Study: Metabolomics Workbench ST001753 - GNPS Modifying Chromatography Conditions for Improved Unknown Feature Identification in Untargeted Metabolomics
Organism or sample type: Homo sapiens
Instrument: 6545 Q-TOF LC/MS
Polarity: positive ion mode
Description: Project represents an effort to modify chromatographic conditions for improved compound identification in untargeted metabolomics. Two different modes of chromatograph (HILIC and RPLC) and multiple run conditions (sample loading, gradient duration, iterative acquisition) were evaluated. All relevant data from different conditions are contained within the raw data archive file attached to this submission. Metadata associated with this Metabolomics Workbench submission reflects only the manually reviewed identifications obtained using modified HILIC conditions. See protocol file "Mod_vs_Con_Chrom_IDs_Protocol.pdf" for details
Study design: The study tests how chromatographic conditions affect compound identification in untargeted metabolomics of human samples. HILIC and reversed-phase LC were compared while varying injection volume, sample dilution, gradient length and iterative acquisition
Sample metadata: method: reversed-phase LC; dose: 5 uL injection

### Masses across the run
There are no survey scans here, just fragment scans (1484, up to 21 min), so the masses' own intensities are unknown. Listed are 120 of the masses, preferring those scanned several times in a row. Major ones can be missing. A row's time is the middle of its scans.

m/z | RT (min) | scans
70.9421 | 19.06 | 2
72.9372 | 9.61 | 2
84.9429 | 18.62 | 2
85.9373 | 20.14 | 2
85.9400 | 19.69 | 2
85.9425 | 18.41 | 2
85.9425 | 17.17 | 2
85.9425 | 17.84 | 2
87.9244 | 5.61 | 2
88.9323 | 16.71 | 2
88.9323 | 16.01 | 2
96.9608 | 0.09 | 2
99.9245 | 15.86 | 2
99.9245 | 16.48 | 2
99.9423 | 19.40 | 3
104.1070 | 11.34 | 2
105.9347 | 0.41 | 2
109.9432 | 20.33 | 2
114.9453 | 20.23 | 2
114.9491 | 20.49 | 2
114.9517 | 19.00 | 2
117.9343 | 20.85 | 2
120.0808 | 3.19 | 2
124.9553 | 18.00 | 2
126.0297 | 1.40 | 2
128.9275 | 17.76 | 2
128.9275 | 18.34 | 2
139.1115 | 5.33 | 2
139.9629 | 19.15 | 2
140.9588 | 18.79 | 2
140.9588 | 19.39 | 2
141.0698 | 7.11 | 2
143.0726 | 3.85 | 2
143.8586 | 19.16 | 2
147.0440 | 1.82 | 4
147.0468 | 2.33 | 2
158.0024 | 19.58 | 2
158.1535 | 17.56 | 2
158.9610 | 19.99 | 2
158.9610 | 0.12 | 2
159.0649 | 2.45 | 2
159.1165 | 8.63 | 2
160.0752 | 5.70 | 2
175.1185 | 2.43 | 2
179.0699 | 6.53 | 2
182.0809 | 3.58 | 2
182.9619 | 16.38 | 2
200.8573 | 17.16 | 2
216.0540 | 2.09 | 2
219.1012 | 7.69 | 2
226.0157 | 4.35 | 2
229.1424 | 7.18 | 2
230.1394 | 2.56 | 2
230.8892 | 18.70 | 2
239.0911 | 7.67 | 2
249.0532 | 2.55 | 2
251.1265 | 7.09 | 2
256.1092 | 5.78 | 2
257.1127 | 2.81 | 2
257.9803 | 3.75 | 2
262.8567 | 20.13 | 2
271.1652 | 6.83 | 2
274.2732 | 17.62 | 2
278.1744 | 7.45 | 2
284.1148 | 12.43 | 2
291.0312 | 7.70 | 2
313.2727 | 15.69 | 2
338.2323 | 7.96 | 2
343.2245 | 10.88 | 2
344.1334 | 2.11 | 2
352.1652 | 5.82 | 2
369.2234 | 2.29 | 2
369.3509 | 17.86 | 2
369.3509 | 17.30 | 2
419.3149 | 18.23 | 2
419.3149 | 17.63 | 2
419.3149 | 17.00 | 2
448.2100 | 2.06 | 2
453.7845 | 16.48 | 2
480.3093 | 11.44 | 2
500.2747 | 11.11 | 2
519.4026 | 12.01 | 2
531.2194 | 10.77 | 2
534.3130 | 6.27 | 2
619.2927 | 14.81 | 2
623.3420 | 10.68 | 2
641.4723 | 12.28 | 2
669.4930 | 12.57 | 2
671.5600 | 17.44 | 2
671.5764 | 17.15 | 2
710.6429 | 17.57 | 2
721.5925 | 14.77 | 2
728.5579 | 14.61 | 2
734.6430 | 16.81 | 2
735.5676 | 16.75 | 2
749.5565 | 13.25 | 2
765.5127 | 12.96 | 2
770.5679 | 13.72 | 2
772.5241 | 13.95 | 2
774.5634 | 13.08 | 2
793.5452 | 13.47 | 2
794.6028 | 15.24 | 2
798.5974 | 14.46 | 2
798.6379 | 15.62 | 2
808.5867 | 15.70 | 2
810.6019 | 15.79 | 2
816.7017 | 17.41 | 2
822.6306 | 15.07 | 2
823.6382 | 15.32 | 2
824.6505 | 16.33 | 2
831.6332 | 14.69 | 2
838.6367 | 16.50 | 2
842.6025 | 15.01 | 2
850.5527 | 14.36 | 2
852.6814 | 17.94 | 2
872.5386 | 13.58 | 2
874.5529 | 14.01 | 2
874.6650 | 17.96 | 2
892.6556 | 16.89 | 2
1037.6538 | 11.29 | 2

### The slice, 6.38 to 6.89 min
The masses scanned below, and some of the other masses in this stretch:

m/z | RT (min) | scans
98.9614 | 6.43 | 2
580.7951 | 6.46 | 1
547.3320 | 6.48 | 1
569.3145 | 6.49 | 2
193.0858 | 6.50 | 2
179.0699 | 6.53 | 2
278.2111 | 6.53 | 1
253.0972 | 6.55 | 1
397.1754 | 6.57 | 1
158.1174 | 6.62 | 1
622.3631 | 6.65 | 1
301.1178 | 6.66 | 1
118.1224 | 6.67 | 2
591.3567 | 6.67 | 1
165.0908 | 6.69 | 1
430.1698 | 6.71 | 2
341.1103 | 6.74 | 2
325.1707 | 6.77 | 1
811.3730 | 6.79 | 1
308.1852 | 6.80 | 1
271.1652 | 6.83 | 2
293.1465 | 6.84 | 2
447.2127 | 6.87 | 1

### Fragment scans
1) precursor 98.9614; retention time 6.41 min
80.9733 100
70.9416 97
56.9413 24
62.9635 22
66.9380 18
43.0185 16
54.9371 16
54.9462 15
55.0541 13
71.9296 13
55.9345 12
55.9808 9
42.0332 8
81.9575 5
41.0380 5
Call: Likely inorganic or metal-containing ion.

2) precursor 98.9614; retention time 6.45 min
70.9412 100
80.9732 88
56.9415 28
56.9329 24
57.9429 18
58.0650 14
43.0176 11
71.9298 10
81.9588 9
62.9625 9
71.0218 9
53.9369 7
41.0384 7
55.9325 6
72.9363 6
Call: Likely inorganic or metal-containing ion.

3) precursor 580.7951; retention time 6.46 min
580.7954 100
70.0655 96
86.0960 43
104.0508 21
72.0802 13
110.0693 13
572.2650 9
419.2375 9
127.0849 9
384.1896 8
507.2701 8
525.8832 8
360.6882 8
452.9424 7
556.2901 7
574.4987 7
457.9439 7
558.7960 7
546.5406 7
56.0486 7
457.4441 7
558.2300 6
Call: Low-mass fragments fit 86.0960 C5H12N+, 72.0802 C4H10N+, 70.0655 C4H8N+, 56.0486 C3H6N+. Commonly read as 86.0960 (leucine or isoleucine immonium), 70.0655 (proline immonium), though other structures fit.

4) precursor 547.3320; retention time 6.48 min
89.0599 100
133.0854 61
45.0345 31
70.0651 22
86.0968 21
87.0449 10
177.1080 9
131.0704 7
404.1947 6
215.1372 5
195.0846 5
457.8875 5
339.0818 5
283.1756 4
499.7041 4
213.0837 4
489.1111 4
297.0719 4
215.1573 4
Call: Low-mass fragments fit 131.0704 C6H11O3+, 89.0599 C4H9O2+, 86.0968 C5H12N+, 70.0651 C4H8N+. Commonly read as 89.0599 (polyethylene glycol unit), 86.0968 (leucine or isoleucine immonium), 70.0651 (proline immonium), though other structures fit.

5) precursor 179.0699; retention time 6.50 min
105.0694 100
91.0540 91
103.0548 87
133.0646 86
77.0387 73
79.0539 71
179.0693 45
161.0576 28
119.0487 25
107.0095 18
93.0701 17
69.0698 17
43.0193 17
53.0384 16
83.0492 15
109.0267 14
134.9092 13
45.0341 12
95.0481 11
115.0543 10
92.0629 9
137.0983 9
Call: Losses from the precursor: CH2O2 to 133.0646, C2H4O2 to 119.0487, C2H2O3 to 105.0694, C3H2O3 to 93.0701. Assigned product ions: 105.0694 C8H9+, 103.0548 C8H7+, 91.0540 C7H7+. C10H11O3+; most likely C10H10O3 as [M+H]+. No structure assigned.

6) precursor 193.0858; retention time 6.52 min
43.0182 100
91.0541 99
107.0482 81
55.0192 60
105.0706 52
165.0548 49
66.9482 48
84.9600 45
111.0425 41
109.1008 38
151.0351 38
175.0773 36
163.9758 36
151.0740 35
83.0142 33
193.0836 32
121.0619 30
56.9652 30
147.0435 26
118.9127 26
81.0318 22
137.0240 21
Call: Losses from the precursor: C2H4 to 165.0548, C2H2O to 151.0740, C2H6O to 147.0435, C4H8 to 137.0240. Peaks explained: 107.0482 C7H7O+, 91.0541 C7H7+, 43.0182 C2H3O+. The ion is C11H13O3+.

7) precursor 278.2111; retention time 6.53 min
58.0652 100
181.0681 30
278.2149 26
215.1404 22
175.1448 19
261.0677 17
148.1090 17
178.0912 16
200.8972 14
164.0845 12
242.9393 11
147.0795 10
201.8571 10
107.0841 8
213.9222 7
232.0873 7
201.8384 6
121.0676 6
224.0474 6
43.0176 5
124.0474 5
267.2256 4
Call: Assigned ions: 147.0795 C10H11O+, 58.0652 C3H8N+, 43.0176 C2H3O+. [M+H]+ of C17H27NO2; a weak lead is Venlafaxine, COc1ccc(C(CN(C)C)C2(O)CCCCC2)cc1 or something close to it.

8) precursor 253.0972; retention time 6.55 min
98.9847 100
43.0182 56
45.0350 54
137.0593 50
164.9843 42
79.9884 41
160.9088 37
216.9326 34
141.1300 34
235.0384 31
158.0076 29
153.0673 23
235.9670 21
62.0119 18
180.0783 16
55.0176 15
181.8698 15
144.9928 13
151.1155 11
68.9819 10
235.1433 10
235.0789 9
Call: Low-mass fragments fit 55.0176 C3H3O+, 43.0182 C2H3O+.

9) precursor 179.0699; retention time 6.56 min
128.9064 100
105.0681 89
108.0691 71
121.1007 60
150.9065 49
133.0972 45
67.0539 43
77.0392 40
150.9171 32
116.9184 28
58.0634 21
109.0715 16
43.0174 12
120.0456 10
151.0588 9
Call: The ion is C10H11O3+. A better scan would help confirm this. Much of the strong signal is not assigned to this ion.

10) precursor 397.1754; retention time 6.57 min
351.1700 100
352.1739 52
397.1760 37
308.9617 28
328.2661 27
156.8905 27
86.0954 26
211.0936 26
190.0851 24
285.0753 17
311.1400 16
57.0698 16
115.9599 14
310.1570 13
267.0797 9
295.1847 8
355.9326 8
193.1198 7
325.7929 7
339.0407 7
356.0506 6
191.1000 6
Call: Losses from the precursor: CH2O2 to 351.1700. [M+H]+ of C22H24N2O5; a weak lead is Benazeprilat, O=C(O)CN1C(=O)C(NC(CCc2ccccc2)C(=O)O)CCc2ccccc21 or something close to it.

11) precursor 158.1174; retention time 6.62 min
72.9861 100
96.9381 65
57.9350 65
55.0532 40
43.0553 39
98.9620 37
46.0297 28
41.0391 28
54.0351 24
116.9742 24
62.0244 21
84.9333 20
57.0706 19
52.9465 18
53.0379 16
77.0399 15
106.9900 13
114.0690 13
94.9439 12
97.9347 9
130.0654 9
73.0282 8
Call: Assigned product ions: 62.0244 CH4NO2+, 57.0706 C4H9+, 55.0532 C4H7+, 41.0391 C3H5+. The ion is C8H16NO2+. Much of the strong signal is not assigned to this ion.

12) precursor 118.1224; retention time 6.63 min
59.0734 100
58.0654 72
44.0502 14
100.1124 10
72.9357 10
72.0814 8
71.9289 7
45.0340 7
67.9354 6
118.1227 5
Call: Fragments: 100.1124 C6H14N+, 72.0814 C4H10N+, 58.0654 C3H8N+, 44.0502 C2H6N+. The ion is C6H16NO+.

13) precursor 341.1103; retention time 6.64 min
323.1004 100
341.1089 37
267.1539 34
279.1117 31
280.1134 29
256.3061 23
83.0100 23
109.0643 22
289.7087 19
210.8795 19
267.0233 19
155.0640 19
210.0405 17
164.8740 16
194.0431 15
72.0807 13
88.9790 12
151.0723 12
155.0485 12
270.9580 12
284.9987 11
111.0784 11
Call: Losses from the precursor: H2O to 323.1004. Low-mass fragments fit 72.0807 C4H10N+.

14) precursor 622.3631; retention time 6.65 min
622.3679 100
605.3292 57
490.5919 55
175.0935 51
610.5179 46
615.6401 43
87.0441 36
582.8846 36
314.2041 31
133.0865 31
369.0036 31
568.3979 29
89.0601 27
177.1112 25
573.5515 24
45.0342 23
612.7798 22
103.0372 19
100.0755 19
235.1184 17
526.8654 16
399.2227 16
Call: Low-mass fragments fit 100.0755 C5H10NO+, 89.0601 C4H9O2+, 87.0441 C4H7O2+. Commonly read as 89.0601 (polyethylene glycol unit), though other structures fit.

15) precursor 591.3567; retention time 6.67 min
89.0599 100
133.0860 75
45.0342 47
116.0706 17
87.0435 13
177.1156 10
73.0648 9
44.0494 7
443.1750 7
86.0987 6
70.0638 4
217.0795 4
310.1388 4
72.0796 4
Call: Assigned ions: 133.0860 C6H13O3+, 89.0599 C4H9O2+, 45.0342 C2H5O+. [M+H]+ of C26H54O14; best candidate, uncertain: HO-PEG13-OH, OCCOCCOCCOCCOCCOCCOCCOCCOCCOCCOCCOCCOCCO.
Structure candidates for C26H54O14 [M+H]+, most likely first:
  HO-PEG13-OH, OCCOCCOCCOCCOCCOCCOCCOCCOCCOCCOCCOCCOCCO (51%)
  not listed (49%)

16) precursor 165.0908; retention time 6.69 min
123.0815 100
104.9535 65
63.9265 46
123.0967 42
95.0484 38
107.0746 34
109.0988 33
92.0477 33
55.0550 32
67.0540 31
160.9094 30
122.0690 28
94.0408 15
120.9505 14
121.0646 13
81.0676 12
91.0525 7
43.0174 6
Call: Assigned product ions: 121.0646 C8H9O+, 95.0484 C6H7O+, 67.0540 C5H7+, 55.0550 C4H7+, 43.0174 C2H3O+. C10H13O2+; most likely C10H12O2 as [M+H]+. No structure assigned. Much of the strong signal is not assigned to this ion.

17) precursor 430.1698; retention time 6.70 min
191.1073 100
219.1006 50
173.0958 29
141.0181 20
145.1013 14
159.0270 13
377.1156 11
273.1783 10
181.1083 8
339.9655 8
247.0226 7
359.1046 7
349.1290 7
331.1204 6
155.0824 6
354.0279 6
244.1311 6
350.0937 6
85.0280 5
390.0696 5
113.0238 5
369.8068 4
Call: Low-mass fragments fit 145.1013 C11H13+, 141.0181 C6H5O4+, 85.0280 C4H5O2+.

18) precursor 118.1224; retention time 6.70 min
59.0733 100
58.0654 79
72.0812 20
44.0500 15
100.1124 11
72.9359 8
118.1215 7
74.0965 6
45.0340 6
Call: Peaks explained: 72.0812 C4H10N+, 58.0654 C3H8N+, 44.0500 C2H6N+. The ion is C6H16NO+. Class: Organonitrogen compounds.

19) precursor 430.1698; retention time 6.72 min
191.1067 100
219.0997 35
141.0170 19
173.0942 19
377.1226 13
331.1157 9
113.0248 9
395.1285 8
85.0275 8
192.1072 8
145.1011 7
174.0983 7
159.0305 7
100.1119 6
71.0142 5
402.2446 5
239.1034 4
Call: Low-mass fragments fit 145.1011 C11H13+, 100.1119 C6H14N+, 85.0275 C4H5O2+.

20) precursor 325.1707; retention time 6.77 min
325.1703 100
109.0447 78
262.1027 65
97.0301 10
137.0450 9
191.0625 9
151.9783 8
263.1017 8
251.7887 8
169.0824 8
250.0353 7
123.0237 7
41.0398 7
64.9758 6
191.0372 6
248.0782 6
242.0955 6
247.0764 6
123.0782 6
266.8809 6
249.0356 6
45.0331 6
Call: Fragment formulas: 262.1027 C18H13FN+, 123.0237 C7H4FO+, 109.0447 C7H6F+, 45.0331 C2H5O+. [M+H]+ of C20H21FN2O; best candidate, uncertain: Citalopram, CN(C)CCCC1(c2ccc(F)cc2)OCc2cc(C#N)ccc21.
Structure candidates, most likely first:
  Citalopram, CN(C)CCCC1(c2ccc(F)cc2)OCc2cc(C#N)ccc21 as [M+H]+ (58%)
  CN(C)CCCC(O)(c1ccc(F)cc1)c1ccc(C#N)cc1CO as [M+H-H2O]+ (7%)
  not listed (35%)

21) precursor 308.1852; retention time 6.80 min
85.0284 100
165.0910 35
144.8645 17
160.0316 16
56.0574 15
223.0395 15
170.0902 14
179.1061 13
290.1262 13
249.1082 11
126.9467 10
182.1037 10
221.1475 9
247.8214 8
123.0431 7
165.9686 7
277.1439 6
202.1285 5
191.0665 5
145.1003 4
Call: Fragments: 179.1061 C11H15O2+, 165.0910 C10H13O2+, 85.0284 C4H5O2+. The ion is C17H26NO4+.

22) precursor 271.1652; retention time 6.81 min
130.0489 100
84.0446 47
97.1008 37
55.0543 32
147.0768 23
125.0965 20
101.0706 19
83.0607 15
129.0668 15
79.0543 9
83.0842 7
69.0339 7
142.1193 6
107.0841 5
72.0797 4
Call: Peaks explained: 130.0489 C5H8NO3+, 97.1008 C7H13+, 84.0446 C4H6NO+, 55.0543 C4H7+. C13H23N2O4+; most likely C13H22N2O4 as [M+H]+. No structure assigned.

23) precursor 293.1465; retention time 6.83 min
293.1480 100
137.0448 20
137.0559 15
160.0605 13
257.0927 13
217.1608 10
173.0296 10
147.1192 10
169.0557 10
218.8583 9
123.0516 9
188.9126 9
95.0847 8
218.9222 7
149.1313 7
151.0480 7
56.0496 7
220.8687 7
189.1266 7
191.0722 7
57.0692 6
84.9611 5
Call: Comes out with scan 22, and together they fit one molecule, C13H22N2O4, as [M+H]+ there and [M+Na]+ here. The ion is then C13H22N2NaO4+.

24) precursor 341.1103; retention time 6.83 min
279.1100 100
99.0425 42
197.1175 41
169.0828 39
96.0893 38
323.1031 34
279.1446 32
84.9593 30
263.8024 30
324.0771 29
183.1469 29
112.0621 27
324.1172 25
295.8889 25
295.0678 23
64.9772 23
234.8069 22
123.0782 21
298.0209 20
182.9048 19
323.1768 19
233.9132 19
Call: Losses from the precursor: C2H6O to 295.0678. Tentative composition C16H18N2NaO5+. This ion alone may not settle the call.

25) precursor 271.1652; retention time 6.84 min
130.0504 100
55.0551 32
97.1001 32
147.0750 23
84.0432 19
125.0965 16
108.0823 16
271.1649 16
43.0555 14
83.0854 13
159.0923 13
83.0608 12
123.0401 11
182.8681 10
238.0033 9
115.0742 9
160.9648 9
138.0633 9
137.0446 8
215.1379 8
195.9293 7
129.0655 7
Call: Assigned product ions: 130.0504 C5H8NO3+, 97.1001 C7H13+. A weak lead: FA 8:1 amide of glutamine, C13H22N2O4, [M+H]+.

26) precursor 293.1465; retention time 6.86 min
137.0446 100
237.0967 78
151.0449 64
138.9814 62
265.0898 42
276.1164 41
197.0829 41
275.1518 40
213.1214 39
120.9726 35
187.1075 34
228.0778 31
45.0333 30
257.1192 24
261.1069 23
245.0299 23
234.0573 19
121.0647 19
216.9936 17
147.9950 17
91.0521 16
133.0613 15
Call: Appears at about the same time as scan 25, and the two masses fit one molecule, C13H22N2O4, as [M+H]+ there and [M+Na]+ here. That would make the ion C13H22N2NaO4+.

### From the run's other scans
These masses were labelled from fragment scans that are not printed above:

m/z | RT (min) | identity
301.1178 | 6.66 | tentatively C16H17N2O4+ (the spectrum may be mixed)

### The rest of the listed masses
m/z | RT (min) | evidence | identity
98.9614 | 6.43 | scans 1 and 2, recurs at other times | probably an inorganic or metal-containing ion (perhaps background, or a peak's tail)
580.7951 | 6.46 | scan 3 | unknown
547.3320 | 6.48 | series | likely an ethoxylated polymer, one of a series 44.026 Da apart in neutral mass
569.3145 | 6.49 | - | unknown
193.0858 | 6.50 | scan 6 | probably C11H13O3+
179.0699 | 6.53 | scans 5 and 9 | probably C10H10O3 [M+H]+
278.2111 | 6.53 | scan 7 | tentatively Venlafaxine or an isomer, C17H27NO2 [M+H]+
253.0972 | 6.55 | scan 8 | unknown
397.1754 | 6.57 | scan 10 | tentatively Benazeprilat or an isomer, C22H24N2O5 [M+H]+
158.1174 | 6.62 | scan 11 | probably C8H16NO2+ (the spectrum may be mixed)
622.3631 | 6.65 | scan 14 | unknown
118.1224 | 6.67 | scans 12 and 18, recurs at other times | C6H16NO+ (perhaps background, or a peak's tail)
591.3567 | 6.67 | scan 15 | tentatively HO-PEG13-OH, C26H54O14 [M+H]+, usually a lab contaminant
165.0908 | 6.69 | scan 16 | probably C10H12O2 [M+H]+ (the spectrum may be mixed)
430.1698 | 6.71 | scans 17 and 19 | unknown
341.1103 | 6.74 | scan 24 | tentatively C16H18N2NaO5+
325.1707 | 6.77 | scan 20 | tentatively Citalopram, C20H21FN2O [M+H]+
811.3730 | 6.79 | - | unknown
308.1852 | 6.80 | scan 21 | C17H26NO4+
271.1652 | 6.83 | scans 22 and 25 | tentatively FA 8:1 amide of glutamine, C13H22N2O4 [M+H]+
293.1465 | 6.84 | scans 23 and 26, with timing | probably [M+Na]+ of the molecule that gives 271.1652 (tentatively FA 8:1 amide of glutamine)
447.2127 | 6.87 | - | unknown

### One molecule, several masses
- At 6.83 min, 2 masses probably come from one molecule, tentatively FA 8:1 amide of glutamine (C13H22N2O4): 271.1652 [M+H]+ and 293.1465 [M+Na]+.